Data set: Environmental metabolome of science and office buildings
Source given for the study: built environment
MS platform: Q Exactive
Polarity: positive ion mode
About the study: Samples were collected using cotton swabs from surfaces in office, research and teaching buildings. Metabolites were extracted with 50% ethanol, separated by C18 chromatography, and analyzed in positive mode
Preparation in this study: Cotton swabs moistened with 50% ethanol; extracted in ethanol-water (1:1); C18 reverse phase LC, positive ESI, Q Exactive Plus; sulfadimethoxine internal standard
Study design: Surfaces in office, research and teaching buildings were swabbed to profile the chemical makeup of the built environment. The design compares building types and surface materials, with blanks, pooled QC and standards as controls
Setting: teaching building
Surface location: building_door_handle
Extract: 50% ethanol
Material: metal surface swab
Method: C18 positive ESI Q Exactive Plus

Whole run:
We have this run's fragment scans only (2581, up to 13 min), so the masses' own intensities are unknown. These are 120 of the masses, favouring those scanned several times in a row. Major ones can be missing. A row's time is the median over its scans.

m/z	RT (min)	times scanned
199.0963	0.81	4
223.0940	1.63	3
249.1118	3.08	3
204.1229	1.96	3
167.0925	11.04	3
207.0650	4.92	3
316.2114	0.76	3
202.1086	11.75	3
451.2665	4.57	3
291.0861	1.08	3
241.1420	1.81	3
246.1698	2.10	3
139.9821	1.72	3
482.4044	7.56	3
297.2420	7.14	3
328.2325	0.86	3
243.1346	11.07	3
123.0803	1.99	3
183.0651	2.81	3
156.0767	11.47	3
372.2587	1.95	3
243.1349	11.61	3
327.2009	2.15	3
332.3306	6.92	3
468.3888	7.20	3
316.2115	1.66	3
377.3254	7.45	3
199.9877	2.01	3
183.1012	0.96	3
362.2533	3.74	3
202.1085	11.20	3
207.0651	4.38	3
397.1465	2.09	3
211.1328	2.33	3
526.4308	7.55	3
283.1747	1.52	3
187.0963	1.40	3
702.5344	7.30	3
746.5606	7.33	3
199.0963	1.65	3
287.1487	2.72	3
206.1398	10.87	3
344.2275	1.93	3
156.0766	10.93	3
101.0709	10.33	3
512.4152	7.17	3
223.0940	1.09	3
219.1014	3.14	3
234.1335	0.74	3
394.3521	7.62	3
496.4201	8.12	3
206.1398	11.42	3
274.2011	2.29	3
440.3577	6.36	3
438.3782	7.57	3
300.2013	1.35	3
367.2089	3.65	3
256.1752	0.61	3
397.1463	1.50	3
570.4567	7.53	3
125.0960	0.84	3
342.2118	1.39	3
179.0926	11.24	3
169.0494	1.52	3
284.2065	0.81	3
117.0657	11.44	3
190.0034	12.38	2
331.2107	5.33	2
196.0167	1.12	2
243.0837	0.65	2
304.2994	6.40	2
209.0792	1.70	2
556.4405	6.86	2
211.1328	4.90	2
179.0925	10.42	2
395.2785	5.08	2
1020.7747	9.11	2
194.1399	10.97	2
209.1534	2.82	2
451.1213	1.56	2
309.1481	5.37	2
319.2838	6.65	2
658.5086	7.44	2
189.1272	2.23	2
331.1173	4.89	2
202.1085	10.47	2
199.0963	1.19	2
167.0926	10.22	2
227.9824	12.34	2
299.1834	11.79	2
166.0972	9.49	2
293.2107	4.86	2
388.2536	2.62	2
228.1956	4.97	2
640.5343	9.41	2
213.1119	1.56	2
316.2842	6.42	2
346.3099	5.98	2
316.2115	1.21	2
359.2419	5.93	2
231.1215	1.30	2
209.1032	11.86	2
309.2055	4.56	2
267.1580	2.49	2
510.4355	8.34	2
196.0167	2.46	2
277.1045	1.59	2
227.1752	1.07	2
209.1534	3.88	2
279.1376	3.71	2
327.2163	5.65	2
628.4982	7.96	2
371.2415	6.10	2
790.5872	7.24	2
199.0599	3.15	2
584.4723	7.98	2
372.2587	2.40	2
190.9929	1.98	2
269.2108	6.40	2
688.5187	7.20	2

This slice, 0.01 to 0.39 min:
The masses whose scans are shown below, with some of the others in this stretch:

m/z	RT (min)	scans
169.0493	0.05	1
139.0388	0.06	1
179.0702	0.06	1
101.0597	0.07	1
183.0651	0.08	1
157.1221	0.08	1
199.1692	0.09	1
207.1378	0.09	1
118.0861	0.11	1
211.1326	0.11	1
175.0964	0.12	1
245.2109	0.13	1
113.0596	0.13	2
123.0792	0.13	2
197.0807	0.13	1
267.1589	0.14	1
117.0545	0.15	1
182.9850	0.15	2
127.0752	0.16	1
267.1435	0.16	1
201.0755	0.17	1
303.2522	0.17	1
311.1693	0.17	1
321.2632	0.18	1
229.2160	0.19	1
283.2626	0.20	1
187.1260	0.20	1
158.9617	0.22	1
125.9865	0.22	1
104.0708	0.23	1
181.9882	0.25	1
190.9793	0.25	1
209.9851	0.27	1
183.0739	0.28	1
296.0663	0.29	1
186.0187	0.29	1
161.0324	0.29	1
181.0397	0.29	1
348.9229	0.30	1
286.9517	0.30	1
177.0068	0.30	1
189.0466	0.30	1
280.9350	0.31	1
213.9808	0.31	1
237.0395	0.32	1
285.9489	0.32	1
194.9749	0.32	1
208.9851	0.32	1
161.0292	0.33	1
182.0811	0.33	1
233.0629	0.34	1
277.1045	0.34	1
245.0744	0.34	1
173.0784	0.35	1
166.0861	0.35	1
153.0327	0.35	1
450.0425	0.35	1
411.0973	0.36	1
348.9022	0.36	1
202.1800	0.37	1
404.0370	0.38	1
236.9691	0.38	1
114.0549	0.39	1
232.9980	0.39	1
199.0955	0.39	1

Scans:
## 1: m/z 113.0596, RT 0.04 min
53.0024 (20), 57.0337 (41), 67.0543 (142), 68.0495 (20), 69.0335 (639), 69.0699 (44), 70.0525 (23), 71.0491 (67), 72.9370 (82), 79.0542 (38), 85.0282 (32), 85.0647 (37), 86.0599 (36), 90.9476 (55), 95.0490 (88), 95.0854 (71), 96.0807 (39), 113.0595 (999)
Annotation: The ion is C6H9O2+.
Chance of each structure for C6H10O3 [M+H-H2O]+: (Hydroxyethyl)methacrylate, C=C(C)C(=O)OCCO, p=0.14; none of these, p=0.86
Peak formulas, by exact mass: 57.0337: C3H5O+ (loss of C3H4O); 67.0543: C5H7+ (loss of CH2O2); 69.0335: C4H5O+ (loss of C2H4O); 69.0699: C5H9+ (loss of CO2); 71.0491: C4H7O+ (loss of C2H2O); 85.0282: C4H5O2+ (loss of C2H4); 85.0647: C5H9O+ (loss of CO); 95.0490: C6H7O+ (loss of H2O); 113.0595: C6H9O2+ precursor

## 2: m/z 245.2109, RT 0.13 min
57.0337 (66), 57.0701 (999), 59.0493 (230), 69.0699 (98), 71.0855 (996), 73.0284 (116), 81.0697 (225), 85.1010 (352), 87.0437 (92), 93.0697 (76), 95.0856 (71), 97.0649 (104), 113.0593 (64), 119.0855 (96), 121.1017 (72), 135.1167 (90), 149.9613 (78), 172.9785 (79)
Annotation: Likely formula C14H28O3 ([M+H]+, ion C14H29O3+).
Peak formulas, by exact mass: 57.0337: C3H5O+; 57.0701: C4H9+; 59.0493: C3H7O+; 69.0699: C5H9+; 71.0855: C5H11+; 73.0284: C3H5O2+; 81.0697: C6H9+; 85.1010: C6H13+; 87.0437: C4H7O2+; 93.0697: C7H9+; 95.0856: C7H11+; 97.0649: C6H9O+; 113.0593: C6H9O2+; 119.0855: C9H11+; 121.1017: C9H13+

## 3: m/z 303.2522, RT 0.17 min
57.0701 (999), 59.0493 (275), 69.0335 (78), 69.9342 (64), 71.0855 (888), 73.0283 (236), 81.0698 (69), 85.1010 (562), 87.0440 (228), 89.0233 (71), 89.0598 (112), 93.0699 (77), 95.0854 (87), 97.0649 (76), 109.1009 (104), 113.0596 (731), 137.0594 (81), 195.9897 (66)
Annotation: Likely formula C17H34O4 ([M+H]+, ion C17H35O4+).
Peak formulas, by exact mass: 57.0701: C4H9+; 59.0493: C3H7O+; 69.0335: C4H5O+; 71.0855: C5H11+; 73.0283: C3H5O2+; 81.0698: C6H9+; 85.1010: C6H13+; 87.0440: C4H7O2+; 89.0233: C3H5O3+; 93.0699: C7H9+; 95.0854: C7H11+; 97.0649: C6H9O+; 109.1009: C8H13+; 113.0596: C6H9O2+

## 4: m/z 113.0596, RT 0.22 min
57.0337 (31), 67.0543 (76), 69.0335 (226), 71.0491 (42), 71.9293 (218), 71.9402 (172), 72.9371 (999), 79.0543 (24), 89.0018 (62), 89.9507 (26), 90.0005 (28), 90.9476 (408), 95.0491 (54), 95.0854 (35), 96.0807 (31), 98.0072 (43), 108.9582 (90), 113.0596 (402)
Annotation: The ion is C6H9O2+. A better scan would help confirm this. Some main peaks are unassigned, so the spectrum may be mixed.

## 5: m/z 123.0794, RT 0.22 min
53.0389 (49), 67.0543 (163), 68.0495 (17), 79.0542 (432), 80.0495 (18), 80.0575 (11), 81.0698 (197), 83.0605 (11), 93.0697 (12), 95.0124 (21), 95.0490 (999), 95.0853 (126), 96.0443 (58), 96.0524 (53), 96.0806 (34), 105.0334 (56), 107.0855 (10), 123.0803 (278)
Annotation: Likely formula C8H10O ([M+H]+, ion C8H11O+).
Peak formulas, by exact mass: 53.0389: C4H5+ (loss of C4H6O); 67.0543: C5H7+ (loss of C3H4O); 79.0542: C6H7+ (loss of C2H4O); 81.0698: C6H9+ (loss of C2H2O); 95.0490: C6H7O+ (loss of C2H4); 95.0853: C7H11+ (loss of CO); 123.0803: C8H11O+ precursor

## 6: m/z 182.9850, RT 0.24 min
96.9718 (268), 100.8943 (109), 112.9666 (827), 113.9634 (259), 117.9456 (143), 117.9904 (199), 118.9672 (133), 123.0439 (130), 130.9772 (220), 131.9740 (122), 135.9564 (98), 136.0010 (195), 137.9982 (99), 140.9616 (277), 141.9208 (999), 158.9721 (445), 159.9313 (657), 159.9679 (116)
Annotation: Likely inorganic or metal-containing ion.

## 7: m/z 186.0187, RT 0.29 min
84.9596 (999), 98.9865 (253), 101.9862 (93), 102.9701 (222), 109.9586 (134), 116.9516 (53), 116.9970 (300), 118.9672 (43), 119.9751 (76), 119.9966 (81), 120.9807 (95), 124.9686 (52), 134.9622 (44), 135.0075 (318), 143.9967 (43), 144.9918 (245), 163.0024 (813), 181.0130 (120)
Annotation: Likely calcium adduct ion: CaC4H8N3O3+.

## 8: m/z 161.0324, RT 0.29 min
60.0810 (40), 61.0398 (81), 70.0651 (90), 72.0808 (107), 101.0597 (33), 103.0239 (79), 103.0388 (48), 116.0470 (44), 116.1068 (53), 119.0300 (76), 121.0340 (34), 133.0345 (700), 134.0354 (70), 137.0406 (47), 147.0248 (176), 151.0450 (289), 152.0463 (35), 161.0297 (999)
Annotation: Fragments with one fitting formula: 103.0388 C4H7O3+. No formula scored well. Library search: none.

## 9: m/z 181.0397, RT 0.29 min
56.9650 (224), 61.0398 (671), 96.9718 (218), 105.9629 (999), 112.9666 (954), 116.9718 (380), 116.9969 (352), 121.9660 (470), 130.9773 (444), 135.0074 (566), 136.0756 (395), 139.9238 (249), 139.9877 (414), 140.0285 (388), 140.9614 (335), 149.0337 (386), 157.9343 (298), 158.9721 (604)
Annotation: Losses from the precursor: C3H9N to 121.9660. No formula scored well. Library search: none.

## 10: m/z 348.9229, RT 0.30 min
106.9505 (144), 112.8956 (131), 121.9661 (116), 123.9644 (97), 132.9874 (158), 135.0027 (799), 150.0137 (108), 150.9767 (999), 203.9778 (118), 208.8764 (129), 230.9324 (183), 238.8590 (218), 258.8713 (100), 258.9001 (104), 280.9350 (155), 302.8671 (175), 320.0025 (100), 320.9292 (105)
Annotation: Likely inorganic or metal-containing ion.

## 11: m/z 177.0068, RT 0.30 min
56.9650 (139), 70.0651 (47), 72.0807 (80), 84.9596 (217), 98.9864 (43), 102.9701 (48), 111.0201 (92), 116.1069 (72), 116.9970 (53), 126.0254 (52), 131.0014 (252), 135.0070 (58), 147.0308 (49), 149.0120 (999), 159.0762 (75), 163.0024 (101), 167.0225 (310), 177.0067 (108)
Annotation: Likely calcium adduct ion: CaC4H9O5+.

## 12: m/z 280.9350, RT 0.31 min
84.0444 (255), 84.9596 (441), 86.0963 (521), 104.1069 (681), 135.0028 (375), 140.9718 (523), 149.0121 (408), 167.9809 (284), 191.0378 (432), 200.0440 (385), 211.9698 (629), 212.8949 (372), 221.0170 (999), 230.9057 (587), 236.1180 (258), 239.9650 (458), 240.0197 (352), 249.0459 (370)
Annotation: The ion at 140.9718 would be the monomer if this is a proton-bound dimer. No formula scored well. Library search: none.

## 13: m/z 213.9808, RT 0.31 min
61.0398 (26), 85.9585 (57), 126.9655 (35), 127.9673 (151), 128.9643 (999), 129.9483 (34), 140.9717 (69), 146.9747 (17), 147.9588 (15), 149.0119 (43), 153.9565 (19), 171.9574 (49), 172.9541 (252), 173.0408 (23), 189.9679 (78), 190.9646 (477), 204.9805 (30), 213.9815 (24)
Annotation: Likely inorganic or metal-containing ion.

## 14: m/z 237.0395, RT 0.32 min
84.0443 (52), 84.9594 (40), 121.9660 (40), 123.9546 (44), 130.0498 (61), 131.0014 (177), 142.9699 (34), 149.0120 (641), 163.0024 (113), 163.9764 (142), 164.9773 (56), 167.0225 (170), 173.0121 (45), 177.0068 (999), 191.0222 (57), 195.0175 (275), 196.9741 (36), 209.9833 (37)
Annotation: Likely metal adduct ion.

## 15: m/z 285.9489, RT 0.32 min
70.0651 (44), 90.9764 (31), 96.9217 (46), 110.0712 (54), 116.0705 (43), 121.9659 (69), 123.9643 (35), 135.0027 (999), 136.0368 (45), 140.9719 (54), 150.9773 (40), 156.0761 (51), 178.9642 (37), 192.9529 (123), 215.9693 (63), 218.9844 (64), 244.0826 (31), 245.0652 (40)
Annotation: No formula scored well. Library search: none.

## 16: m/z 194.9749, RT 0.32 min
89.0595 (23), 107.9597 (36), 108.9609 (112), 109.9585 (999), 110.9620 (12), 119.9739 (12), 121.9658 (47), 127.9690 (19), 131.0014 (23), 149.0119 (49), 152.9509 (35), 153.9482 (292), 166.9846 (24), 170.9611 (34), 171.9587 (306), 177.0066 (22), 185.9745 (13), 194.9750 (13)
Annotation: Likely inorganic or metal-containing ion.

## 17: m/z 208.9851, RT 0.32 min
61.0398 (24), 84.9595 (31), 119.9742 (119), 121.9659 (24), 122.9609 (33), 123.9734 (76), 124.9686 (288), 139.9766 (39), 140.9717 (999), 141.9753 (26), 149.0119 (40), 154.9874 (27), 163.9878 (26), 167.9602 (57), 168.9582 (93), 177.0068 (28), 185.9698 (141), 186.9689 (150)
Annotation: Likely inorganic or metal-containing ion.

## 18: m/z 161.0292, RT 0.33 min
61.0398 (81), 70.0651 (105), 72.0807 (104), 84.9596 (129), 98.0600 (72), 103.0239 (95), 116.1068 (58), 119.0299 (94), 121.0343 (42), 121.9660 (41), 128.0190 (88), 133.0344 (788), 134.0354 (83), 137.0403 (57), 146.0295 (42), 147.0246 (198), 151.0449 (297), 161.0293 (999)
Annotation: Likely magnesium adduct ion: MgC4H9O5+. A better scan would help confirm this.

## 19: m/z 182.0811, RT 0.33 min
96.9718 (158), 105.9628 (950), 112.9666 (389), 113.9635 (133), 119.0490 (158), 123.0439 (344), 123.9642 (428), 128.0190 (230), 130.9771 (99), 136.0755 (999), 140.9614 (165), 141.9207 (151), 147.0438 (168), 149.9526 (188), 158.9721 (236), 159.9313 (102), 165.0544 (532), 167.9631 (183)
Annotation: The ion is C9H12NO3+. A better scan would help confirm this. Some main peaks are unassigned, so the spectrum may be mixed.

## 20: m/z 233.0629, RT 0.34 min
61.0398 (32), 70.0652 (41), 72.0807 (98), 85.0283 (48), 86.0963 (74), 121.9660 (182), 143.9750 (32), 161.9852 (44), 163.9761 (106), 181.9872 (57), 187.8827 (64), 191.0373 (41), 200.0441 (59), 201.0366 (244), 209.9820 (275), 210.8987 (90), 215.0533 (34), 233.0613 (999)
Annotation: Losses from the precursor: H2O to 215.0533, CH4O to 201.0366. Fragments with one fitting formula: 70.0652 C4H8N+. No formula scored well. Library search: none.

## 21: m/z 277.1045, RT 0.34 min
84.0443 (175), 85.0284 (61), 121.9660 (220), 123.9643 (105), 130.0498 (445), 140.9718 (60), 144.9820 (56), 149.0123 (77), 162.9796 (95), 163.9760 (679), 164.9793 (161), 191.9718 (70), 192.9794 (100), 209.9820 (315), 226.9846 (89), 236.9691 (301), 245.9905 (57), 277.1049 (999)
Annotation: Best ion formula, uncertain: C10H22KO6+. This ion alone may not settle the call.

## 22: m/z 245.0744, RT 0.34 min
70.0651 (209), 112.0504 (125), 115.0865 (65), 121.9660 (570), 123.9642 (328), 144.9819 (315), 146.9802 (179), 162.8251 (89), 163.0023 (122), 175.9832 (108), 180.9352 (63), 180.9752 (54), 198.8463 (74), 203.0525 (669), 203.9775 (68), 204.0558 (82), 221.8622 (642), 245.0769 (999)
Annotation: Fragments with one fitting formula: 115.0865 C5H11N2O+, 112.0504 C4H6N3O+. No formula scored well. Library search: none.

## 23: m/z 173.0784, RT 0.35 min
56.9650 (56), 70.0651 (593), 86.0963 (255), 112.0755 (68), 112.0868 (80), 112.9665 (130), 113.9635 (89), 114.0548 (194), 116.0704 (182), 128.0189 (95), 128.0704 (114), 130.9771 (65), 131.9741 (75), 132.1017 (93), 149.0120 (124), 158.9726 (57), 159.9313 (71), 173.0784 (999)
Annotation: Fragments with one fitting formula: 128.0704 C6H10NO2+, 116.0704 C5H10NO2+, 114.0548 C5H8NO2+, 112.0868 C5H10N3+, 70.0651 C4H8N+. Often a marker: 70.0651 (proline immonium); isomers are possible. No formula scored well. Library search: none.

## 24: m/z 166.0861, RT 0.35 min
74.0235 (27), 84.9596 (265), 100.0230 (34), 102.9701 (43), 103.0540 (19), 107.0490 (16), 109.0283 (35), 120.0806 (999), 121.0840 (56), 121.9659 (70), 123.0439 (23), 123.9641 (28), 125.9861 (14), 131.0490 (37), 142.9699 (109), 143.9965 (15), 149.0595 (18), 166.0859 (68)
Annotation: Likely Phenylalanine, NC(Cc1ccccc1)C(=O)O (C9H11NO2, [M+H]+).
Chance of each structure for C9H11NO2 [M+H]+: Phenylalanine, NC(Cc1ccccc1)C(=O)O, p=0.81; none of these, p=0.19
Peak formulas, by exact mass: 120.0806: C8H10N+ phenylalanine immonium; 166.0859: C9H12NO2+ precursor

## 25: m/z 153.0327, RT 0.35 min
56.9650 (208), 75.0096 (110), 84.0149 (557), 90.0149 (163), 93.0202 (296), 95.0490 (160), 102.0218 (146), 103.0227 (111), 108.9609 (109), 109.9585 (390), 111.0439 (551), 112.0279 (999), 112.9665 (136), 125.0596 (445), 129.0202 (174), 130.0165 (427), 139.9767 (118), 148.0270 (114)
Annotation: No formula scored well. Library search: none.

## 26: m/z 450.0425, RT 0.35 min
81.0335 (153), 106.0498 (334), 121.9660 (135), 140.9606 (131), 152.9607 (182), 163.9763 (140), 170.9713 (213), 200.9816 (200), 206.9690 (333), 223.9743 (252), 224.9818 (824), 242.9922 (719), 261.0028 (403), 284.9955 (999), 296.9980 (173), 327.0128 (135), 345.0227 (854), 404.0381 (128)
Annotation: Losses from the precursor: CH2O2 to 404.0381. Fragments with one fitting formula: 106.0498 C3H8NO3+, 81.0335 C5H5O+. No formula scored well. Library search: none.

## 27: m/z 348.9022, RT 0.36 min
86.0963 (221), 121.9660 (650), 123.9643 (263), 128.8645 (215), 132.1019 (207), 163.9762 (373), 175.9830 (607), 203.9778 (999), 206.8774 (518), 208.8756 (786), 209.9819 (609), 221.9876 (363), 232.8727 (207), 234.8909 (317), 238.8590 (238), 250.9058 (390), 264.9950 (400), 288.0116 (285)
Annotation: Likely inorganic or metal-containing ion.

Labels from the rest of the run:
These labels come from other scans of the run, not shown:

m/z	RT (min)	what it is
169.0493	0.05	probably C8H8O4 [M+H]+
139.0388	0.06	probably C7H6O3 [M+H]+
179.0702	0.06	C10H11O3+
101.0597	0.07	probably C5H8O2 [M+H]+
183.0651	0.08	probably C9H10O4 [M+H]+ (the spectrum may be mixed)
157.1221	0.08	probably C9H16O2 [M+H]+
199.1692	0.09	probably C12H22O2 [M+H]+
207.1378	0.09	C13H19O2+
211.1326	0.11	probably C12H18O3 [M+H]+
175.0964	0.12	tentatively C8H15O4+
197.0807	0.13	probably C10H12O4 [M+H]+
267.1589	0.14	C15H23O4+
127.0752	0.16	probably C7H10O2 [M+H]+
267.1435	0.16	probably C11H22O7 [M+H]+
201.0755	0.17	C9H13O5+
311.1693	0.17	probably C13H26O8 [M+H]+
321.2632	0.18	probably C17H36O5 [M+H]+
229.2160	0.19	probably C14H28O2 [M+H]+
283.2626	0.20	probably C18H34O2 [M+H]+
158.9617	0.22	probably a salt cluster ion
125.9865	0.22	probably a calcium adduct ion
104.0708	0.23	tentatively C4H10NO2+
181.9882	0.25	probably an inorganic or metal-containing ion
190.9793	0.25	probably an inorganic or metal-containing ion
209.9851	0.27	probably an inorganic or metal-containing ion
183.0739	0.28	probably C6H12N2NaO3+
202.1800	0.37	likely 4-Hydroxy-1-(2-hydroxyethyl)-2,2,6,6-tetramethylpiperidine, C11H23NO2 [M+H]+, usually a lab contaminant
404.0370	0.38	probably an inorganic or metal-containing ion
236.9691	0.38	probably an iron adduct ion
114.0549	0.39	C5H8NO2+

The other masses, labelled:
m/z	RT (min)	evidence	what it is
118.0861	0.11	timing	probably [M+NH4]+ of the molecule that gives 101.0597 (C5H8O2)
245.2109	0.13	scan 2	probably C14H28O3 [M+H]+
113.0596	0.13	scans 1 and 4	C6H9O2+
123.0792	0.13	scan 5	probably C8H10O [M+H]+
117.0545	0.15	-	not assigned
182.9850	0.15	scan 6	probably an inorganic or metal-containing ion
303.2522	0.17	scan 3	probably C17H34O4 [M+H]+
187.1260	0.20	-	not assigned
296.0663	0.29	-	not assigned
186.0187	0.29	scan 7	probably a calcium adduct ion
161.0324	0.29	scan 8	not assigned
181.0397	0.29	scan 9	not assigned
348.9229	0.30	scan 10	probably an inorganic or metal-containing ion
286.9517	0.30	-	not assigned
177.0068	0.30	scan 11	probably a calcium adduct ion
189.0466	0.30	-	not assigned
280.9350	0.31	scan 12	not assigned
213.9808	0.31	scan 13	probably an inorganic or metal-containing ion
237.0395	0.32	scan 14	probably a metal adduct ion
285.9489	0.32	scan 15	not assigned
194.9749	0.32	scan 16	probably an inorganic or metal-containing ion
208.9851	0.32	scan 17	probably an inorganic or metal-containing ion
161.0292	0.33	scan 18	probably a magnesium adduct ion
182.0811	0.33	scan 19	probably C9H12NO3+ (the spectrum may be mixed)
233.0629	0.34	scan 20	not assigned
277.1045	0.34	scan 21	tentatively C10H22KO6+
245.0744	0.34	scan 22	not assigned
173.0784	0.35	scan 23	not assigned
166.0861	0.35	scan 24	likely Phenylalanine, C9H11NO2 [M+H]+
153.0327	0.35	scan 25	not assigned
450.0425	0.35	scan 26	not assigned
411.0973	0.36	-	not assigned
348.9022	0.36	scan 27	probably an inorganic or metal-containing ion
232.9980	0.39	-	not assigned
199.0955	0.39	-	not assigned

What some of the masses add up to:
- At 0.07 min, 2 masses probably come from one molecule, C5H8O2: 101.0597 [M+H]+ and 118.0861 [M+NH4]+.